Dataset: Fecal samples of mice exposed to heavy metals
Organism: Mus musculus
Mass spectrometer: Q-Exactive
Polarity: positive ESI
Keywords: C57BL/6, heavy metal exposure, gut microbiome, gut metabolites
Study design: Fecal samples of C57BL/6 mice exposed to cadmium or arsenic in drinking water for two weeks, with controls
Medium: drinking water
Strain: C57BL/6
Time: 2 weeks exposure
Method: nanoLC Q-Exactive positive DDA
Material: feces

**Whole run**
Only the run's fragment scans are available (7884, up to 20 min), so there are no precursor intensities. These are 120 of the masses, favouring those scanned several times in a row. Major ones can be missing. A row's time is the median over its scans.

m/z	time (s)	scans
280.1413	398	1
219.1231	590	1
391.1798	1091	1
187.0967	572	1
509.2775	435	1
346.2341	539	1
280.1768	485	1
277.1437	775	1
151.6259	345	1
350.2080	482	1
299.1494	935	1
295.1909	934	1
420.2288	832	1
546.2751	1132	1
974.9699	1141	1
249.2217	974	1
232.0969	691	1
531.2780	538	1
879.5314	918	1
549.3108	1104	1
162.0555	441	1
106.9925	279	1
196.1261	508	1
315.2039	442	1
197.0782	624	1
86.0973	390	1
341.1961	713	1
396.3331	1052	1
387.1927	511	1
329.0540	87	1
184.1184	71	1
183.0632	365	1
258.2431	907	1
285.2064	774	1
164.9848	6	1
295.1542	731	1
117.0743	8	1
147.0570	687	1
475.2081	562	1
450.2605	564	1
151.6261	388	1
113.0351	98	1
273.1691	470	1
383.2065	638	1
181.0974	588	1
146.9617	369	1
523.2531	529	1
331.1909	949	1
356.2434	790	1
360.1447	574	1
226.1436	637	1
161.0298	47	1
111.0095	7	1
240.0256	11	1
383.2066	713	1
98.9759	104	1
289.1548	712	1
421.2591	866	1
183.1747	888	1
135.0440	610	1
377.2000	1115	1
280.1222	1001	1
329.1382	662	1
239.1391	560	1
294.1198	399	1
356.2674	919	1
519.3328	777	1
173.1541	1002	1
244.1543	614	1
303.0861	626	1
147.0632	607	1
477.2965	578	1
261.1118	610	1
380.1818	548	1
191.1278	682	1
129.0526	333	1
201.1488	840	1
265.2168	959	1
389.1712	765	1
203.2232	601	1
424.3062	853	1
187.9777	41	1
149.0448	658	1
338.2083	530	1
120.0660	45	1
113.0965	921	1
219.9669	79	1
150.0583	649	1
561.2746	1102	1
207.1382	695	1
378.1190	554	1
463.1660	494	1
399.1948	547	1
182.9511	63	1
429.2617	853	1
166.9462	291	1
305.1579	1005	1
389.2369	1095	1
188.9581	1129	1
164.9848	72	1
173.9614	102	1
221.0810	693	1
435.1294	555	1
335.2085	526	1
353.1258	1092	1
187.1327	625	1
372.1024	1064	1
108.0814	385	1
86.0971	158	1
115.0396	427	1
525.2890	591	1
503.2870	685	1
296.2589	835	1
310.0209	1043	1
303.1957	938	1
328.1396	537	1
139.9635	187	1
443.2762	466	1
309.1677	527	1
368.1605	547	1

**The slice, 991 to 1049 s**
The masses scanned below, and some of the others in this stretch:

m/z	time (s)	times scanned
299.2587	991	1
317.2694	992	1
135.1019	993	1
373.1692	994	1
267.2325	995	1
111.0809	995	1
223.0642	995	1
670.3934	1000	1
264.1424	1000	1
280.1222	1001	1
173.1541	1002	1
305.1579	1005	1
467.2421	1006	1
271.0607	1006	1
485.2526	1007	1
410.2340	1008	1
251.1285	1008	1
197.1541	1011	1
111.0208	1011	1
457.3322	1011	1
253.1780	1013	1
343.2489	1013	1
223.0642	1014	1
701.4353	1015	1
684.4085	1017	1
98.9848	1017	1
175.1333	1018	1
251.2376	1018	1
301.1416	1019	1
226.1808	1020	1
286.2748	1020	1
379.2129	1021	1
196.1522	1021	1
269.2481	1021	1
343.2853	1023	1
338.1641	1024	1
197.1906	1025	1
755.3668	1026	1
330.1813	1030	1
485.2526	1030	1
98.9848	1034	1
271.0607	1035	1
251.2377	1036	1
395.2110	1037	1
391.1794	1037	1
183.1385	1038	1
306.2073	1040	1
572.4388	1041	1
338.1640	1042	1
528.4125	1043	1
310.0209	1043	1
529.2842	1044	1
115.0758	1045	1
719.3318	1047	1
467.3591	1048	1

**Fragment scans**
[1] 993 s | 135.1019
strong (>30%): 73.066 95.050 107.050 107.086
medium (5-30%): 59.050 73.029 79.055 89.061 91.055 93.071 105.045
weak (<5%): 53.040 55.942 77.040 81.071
Likely 2-(2-Ethoxyethoxy)ethanol, CCOCCOCCO (C6H14O3, [M+H]+).

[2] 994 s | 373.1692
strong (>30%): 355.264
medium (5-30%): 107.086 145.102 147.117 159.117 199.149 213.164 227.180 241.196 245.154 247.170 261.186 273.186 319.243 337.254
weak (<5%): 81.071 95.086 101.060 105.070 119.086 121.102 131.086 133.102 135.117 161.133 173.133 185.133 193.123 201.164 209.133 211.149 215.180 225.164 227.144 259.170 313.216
Fragments with one fitting formula: 159.117 C12H15+, 147.117 C11H15+, 145.102 C11H13+, 107.086 C8H11+. No confident formula. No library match.

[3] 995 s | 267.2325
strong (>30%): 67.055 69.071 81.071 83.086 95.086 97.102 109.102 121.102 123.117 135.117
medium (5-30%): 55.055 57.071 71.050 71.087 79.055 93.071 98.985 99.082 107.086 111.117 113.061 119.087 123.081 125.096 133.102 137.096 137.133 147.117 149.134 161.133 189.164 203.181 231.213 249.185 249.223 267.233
Level 3: related to FA 18:1, with -CH4 (-16.0313 Da). That gives C17H30O2 ([M+H]+). The scaffold is a hypothesis.
Fragment ions:
55.055: C4H7+
57.071: C4H9+
67.055: C5H7+
69.071: C5H9+
71.050: C4H7O+
71.087: C5H11+
79.055: C6H7+
81.071: C6H9+
83.086: C6H11+
93.071: C7H9+
95.086: C7H11+
97.102: C7H13+
99.082: C6H11O+
107.086: C8H11+
109.102: C8H13+
111.117: C8H15+
119.087: C9H11+
121.102: C9H13+
123.081: C8H11O+
123.117: C9H15+
125.096: C8H13O+
133.102: C10H13+
135.117: C10H15+
137.133: C10H17+
149.134: C11H17+
203.181: C15H23+
231.213: C17H27+ loss of 2 H2O
249.223: C17H29O+ loss of H2O
267.233: precursor

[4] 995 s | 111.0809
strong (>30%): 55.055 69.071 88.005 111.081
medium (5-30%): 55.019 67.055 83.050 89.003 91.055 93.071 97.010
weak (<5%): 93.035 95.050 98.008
Ion formula C7H11O+; adduct and structure open. Confidence 0.99.
Fragment ions:
55.019: C3H3O+ loss of C4H8
55.055: C4H7+ loss of C3H4O
67.055: C5H7+ loss of C2H4O
69.071: C5H9+ loss of C2H2O
83.050: C5H7O+ loss of C2H4
93.071: C7H9+ loss of H2O
95.050: C6H7O+ loss of CH4
111.081: precursor

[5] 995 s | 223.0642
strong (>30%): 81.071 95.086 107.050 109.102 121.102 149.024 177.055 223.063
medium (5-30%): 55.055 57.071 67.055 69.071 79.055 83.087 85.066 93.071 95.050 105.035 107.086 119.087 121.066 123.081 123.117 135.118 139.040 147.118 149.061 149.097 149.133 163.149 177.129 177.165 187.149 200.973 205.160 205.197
Fragments with one fitting formula: 121.066 C8H9O+, 107.086 C8H11+, 107.050 C7H7O+, 95.086 C7H11+, 95.050 C6H7O+, 93.071 C7H9+, 85.066 C5H9O+, 83.087 C6H11+, 81.071 C6H9+, 79.055 C6H7+, 67.055 C5H7+, 57.071 C4H9+, 55.055 C4H7+. No confident formula. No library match.

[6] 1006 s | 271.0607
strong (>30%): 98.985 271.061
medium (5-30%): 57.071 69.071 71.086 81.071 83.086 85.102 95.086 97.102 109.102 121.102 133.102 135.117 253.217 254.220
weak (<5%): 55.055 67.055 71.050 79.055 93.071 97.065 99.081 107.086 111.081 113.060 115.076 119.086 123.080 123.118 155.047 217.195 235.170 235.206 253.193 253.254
Best ion formula, uncertain: C15H11O5+. Possibly formed in the source.

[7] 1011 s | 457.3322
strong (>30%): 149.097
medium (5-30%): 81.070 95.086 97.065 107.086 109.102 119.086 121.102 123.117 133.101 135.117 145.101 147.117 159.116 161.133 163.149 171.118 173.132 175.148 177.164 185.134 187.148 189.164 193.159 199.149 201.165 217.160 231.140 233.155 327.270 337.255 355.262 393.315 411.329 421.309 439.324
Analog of Betulonic acid (C=C(C)C1CCC2(C(=O)O)CCC3(C)C(CCC4C5(C)CCC(=O)C(C)(C)C5CCC43C)C12); mass difference +1.9793, +O -CH2. Formula C29H44O4, [M+H]+. The formula is firmer than the structure.
Fragment ions:
81.070: C6H9+
95.086: C7H11+
97.065: C6H9O+
107.086: C8H11+
109.102: C8H13+
119.086: C9H11+
121.102: C9H13+
123.117: C9H15+
133.101: C10H13+
135.117: C10H15+
145.101: C11H13+
147.117: C11H15+
149.097: C10H13O+
161.133: C12H17+
163.149: C12H19+
171.118: C13H15+
175.148: C13H19+
177.164: C13H21+
185.134: C14H17+
187.148: C14H19+
189.164: C14H21+
193.159: C13H21O+
199.149: C15H19+
201.165: C15H21+
217.160: C15H21O+
233.155: C15H21O2+
411.329: C28H43O2+ loss of CH2O2
439.324: C29H43O3+ loss of H2O

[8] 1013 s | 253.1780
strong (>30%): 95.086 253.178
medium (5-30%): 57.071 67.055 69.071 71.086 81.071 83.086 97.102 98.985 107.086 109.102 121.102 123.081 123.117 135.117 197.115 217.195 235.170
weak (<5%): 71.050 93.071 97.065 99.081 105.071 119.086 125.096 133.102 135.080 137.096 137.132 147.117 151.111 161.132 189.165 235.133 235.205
C13H26NaO3+; most likely C13H26O3 as [M+Na]+. No structure assigned. This ion alone may not settle the call. Confidence 0.92.
Fragment ions:
57.071: C4H9+
67.055: C5H7+
69.071: C5H9+
71.050: C4H7O+
71.086: C5H11+
81.071: C6H9+
83.086: C6H11+
93.071: C7H9+
95.086: C7H11+
97.065: C6H9O+
97.102: C7H13+
99.081: C6H11O+
105.071: C8H9+
107.086: C8H11+
109.102: C8H13+
119.086: C9H11+
121.102: C9H13+
123.081: C8H11O+
123.117: C9H15+
125.096: C8H13O+
133.102: C10H13+
135.117: C10H15+
137.096: C9H13O+
147.117: C11H15+
197.115: C9H18NaO3+ loss of C4H8
253.178: precursor

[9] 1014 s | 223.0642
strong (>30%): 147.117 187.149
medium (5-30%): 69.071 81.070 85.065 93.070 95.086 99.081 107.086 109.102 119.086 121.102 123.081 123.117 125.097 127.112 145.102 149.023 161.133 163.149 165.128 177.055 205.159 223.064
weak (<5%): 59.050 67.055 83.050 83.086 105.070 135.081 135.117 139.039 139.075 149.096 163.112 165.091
Fragments with one fitting formula: 119.086 C9H11+, 107.086 C8H11+, 99.081 C6H11O+, 95.086 C7H11+, 93.070 C7H9+, 85.065 C5H9O+, 81.070 C6H9+, 69.071 C5H9+. No confident formula. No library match.

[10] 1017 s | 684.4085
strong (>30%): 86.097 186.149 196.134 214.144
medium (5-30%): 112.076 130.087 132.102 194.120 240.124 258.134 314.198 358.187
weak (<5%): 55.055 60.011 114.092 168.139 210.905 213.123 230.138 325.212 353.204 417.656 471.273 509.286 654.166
Ion formula C34H58N3O11+; adduct and structure open. Confidence 0.94. Class: Peptidomimetics.
Fragment ions:
86.097: C5H12N+
112.076: C6H10NO+
130.087: C6H12NO2+
132.102: C6H14NO2+
186.149: C10H20NO2+
196.134: C11H18NO2+
214.144: C11H20NO3+
240.124: C12H18NO4+
258.134: C12H20NO5+
314.198: C16H28NO5+
358.187: C17H28NO7+

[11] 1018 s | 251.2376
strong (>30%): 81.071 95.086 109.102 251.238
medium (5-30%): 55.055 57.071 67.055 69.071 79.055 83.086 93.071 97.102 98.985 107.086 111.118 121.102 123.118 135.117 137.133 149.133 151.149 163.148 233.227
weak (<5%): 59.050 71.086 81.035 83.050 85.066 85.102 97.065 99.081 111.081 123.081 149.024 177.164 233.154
Ion formula C17H31O+; adduct and structure open. Confidence 1.00.
Fragment ions:
55.055: C4H7+
57.071: C4H9+
67.055: C5H7+
69.071: C5H9+
79.055: C6H7+
81.071: C6H9+
83.086: C6H11+
93.071: C7H9+
95.086: C7H11+
97.102: C7H13+
107.086: C8H11+
109.102: C8H13+
111.118: C8H15+
121.102: C9H13+
123.118: C9H15+
135.117: C10H15+
137.133: C10H17+
149.133: C11H17+
151.149: C11H19+
163.148: C12H19+ loss of C5H12O
177.164: C13H21+ loss of C4H10O
233.227: C17H29+ loss of H2O
251.238: precursor

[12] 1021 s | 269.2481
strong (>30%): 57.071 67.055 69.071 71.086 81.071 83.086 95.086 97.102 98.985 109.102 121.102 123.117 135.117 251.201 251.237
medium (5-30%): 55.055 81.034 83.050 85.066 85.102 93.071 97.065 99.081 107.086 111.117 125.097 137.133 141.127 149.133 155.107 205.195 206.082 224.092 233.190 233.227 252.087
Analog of FA 18:1; mass difference -14.0157, -CH2. Formula C17H32O2, [M+H]+. Suggests one CH2 fewer (demethylated form or lower homolog). The link is tentative.
Fragment ions:
55.055: C4H7+
57.071: C4H9+
67.055: C5H7+
69.071: C5H9+
71.086: C5H11+
81.071: C6H9+
83.050: C5H7O+
83.086: C6H11+
85.066: C5H9O+
85.102: C6H13+
93.071: C7H9+
95.086: C7H11+
97.065: C6H9O+
97.102: C7H13+
99.081: C6H11O+
107.086: C8H11+
109.102: C8H13+
111.117: C8H15+
121.102: C9H13+
123.117: C9H15+
125.097: C8H13O+
135.117: C10H15+
137.133: C10H17+
141.127: C9H17O+
205.195: C15H25+
233.227: C17H29+ loss of 2 H2O
251.237: C17H31O+ loss of H2O

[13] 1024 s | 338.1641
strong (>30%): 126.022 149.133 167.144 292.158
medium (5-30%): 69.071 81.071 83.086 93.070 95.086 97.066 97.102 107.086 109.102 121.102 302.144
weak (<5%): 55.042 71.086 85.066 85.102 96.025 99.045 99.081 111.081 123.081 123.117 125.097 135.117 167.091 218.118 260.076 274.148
C14H28NO6S+; most likely C14H27NO6S as [M+H]+. No structure assigned. Confidence 0.86. Class: Fatty Acyls.
Fragment ions:
69.071: C5H9+
81.071: C6H9+
83.086: C6H11+
93.070: C7H9+
95.086: C7H11+
97.066: C6H9O+
97.102: C7H13+
107.086: C8H11+
109.102: C8H13+
121.102: C9H13+
126.022: C2H8NO3S+
149.133: C11H17+
167.144: C11H19O+
292.158: C13H26NO4S+ loss of CH2O2
302.144: C14H24NO4S+ loss of 2 H2O

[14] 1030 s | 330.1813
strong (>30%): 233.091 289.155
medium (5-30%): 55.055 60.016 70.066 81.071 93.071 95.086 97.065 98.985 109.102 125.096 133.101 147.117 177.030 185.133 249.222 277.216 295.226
Best ion formula, uncertain: C14H30NNaO4P+. This ion alone may not settle the call. Confidence 0.56.
Fragment ions:
55.055: C4H7+
70.066: C4H8N+
81.071: C6H9+
93.071: C7H9+
95.086: C7H11+
97.065: C6H9O+
109.102: C8H13+
125.096: C8H13O+
133.101: C10H13+
147.117: C11H15+
177.030: C4H11NaO4P+
233.091: C8H19NaO4P+ loss of C6H11N
289.155: C12H27NaO4P+ loss of C2H3N

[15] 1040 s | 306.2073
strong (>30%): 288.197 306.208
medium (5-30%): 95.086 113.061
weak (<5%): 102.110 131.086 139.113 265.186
Ion formula C18H28NO3+; adduct and structure open. Confidence 1.00.
Fragment ions:
95.086: C7H11+
113.061: C6H9O2+
288.197: C18H26NO2+ loss of H2O
306.208: precursor

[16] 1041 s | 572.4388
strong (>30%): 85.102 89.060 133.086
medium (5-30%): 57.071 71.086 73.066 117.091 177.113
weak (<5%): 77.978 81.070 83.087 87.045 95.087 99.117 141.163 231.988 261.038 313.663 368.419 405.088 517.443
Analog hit: Polidocanol | CCCCCCCCCCCCOCCOCCOCCOCCOCCOCCOCCOCCOCCO | [M+NH4]+ | delta -28.0313 | -C2H4. Formula C28H58O10, [M+NH4]+. Reads as C2H4 fewer (chain two carbons shorter). The scaffold is a hypothesis.
Fragment ions:
57.071: C4H9+
71.086: C5H11+
73.066: C4H9O+
83.087: C6H11+
85.102: C6H13+
87.045: C4H7O2+
89.060: C4H9O2+
99.117: C7H15+
117.091: C6H13O2+
133.086: C6H13O3+
177.113: C8H17O4+

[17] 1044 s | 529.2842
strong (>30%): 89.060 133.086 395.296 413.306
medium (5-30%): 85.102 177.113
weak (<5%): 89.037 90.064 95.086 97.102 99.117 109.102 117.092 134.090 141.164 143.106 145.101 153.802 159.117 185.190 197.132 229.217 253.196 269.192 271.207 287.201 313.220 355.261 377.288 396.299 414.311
Ion formula C27H45O8S+; adduct and structure open.

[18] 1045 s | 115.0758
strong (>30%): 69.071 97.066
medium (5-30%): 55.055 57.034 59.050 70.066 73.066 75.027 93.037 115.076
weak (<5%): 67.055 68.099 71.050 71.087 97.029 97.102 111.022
Neutral losses: H2O to 97.066, C2H2O to 73.066, CH2O2 to 69.071, C2H4O2 to 55.055. Fragments with one fitting formula: 97.066 C6H9O+, 73.066 C4H9O+, 70.066 C4H8N+, 69.071 C5H9+, 59.050 C3H7O+, 57.034 C3H5O+, 55.055 C4H7+. No confident formula. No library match.

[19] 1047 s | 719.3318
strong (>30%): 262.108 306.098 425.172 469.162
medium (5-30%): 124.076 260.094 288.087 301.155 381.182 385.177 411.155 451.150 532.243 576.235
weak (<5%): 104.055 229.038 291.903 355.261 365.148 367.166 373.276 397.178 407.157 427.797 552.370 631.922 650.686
Tentative formulas, best first: C39H51N4O5S2+ 0.16. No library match.

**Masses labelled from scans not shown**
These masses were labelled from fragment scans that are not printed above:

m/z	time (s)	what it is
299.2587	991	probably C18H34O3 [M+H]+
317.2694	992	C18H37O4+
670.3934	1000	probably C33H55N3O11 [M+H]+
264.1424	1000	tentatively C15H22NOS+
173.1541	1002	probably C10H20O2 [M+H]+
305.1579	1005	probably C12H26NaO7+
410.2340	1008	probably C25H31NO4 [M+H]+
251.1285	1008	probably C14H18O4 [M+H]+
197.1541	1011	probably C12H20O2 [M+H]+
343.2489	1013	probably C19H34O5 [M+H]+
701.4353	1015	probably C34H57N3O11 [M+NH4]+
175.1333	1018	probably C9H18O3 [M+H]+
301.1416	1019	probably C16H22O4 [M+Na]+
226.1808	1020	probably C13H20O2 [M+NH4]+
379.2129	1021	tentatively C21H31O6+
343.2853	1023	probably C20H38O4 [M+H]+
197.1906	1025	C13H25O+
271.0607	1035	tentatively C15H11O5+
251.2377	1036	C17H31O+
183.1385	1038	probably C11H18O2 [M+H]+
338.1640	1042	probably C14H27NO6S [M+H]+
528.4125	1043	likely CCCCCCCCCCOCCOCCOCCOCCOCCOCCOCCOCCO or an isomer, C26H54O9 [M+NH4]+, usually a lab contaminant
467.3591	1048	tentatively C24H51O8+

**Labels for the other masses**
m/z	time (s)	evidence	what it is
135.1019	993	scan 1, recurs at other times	likely 2-(2-Ethoxyethoxy)ethanol, C6H14O3 [M+H]+, usually a lab contaminant (perhaps background, or a peak's tail)
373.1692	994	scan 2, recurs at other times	not assigned (perhaps background, or a peak's tail)
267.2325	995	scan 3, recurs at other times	probably C17H30O2 [M+H]+ (perhaps background, or a peak's tail)
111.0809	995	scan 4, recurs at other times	C7H11O+ (perhaps background, or a peak's tail)
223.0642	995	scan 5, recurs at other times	not assigned (perhaps background, or a peak's tail)
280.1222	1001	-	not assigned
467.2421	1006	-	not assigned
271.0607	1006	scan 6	tentatively C15H11O5+
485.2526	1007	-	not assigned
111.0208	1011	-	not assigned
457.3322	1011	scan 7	probably C29H44O4 [M+H]+
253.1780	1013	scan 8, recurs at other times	probably C13H26O3 [M+Na]+ (perhaps background, or a peak's tail)
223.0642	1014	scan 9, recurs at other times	not assigned (perhaps background, or a peak's tail)
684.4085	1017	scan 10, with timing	probably [M+H]+ of the molecule that gives 701.4353 (C34H57N3O11)
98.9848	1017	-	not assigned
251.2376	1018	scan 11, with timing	probably [M+H-H2O]+ of the molecule that gives 269.2481 (C17H32O2)
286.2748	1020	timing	probably [M+NH4]+ of the molecule that gives 269.2481 (C17H32O2)
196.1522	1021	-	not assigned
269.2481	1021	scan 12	probably C17H32O2 [M+H]+
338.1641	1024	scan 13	probably C14H27NO6S [M+H]+
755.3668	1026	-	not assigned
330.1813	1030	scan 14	tentatively C14H30NNaO4P+
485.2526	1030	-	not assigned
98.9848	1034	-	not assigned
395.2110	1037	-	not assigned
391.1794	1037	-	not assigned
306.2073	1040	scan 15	C18H28NO3+
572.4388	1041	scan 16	probably C28H58O10 [M+NH4]+
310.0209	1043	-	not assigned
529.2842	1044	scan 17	probably C27H45O8S+
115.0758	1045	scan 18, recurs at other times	not assigned (perhaps background, or a peak's tail)
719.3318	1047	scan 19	not assigned

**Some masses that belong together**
- At 1015 s, 2 masses probably come from one molecule, C34H57N3O11: 701.4353 [M+NH4]+ and 684.4085 [M+H]+.
- At 1021 s, 3 masses probably come from one molecule, C17H32O2: 269.2481 [M+H]+, 286.2748 [M+NH4]+ and 251.2376 [M+H-H2O]+.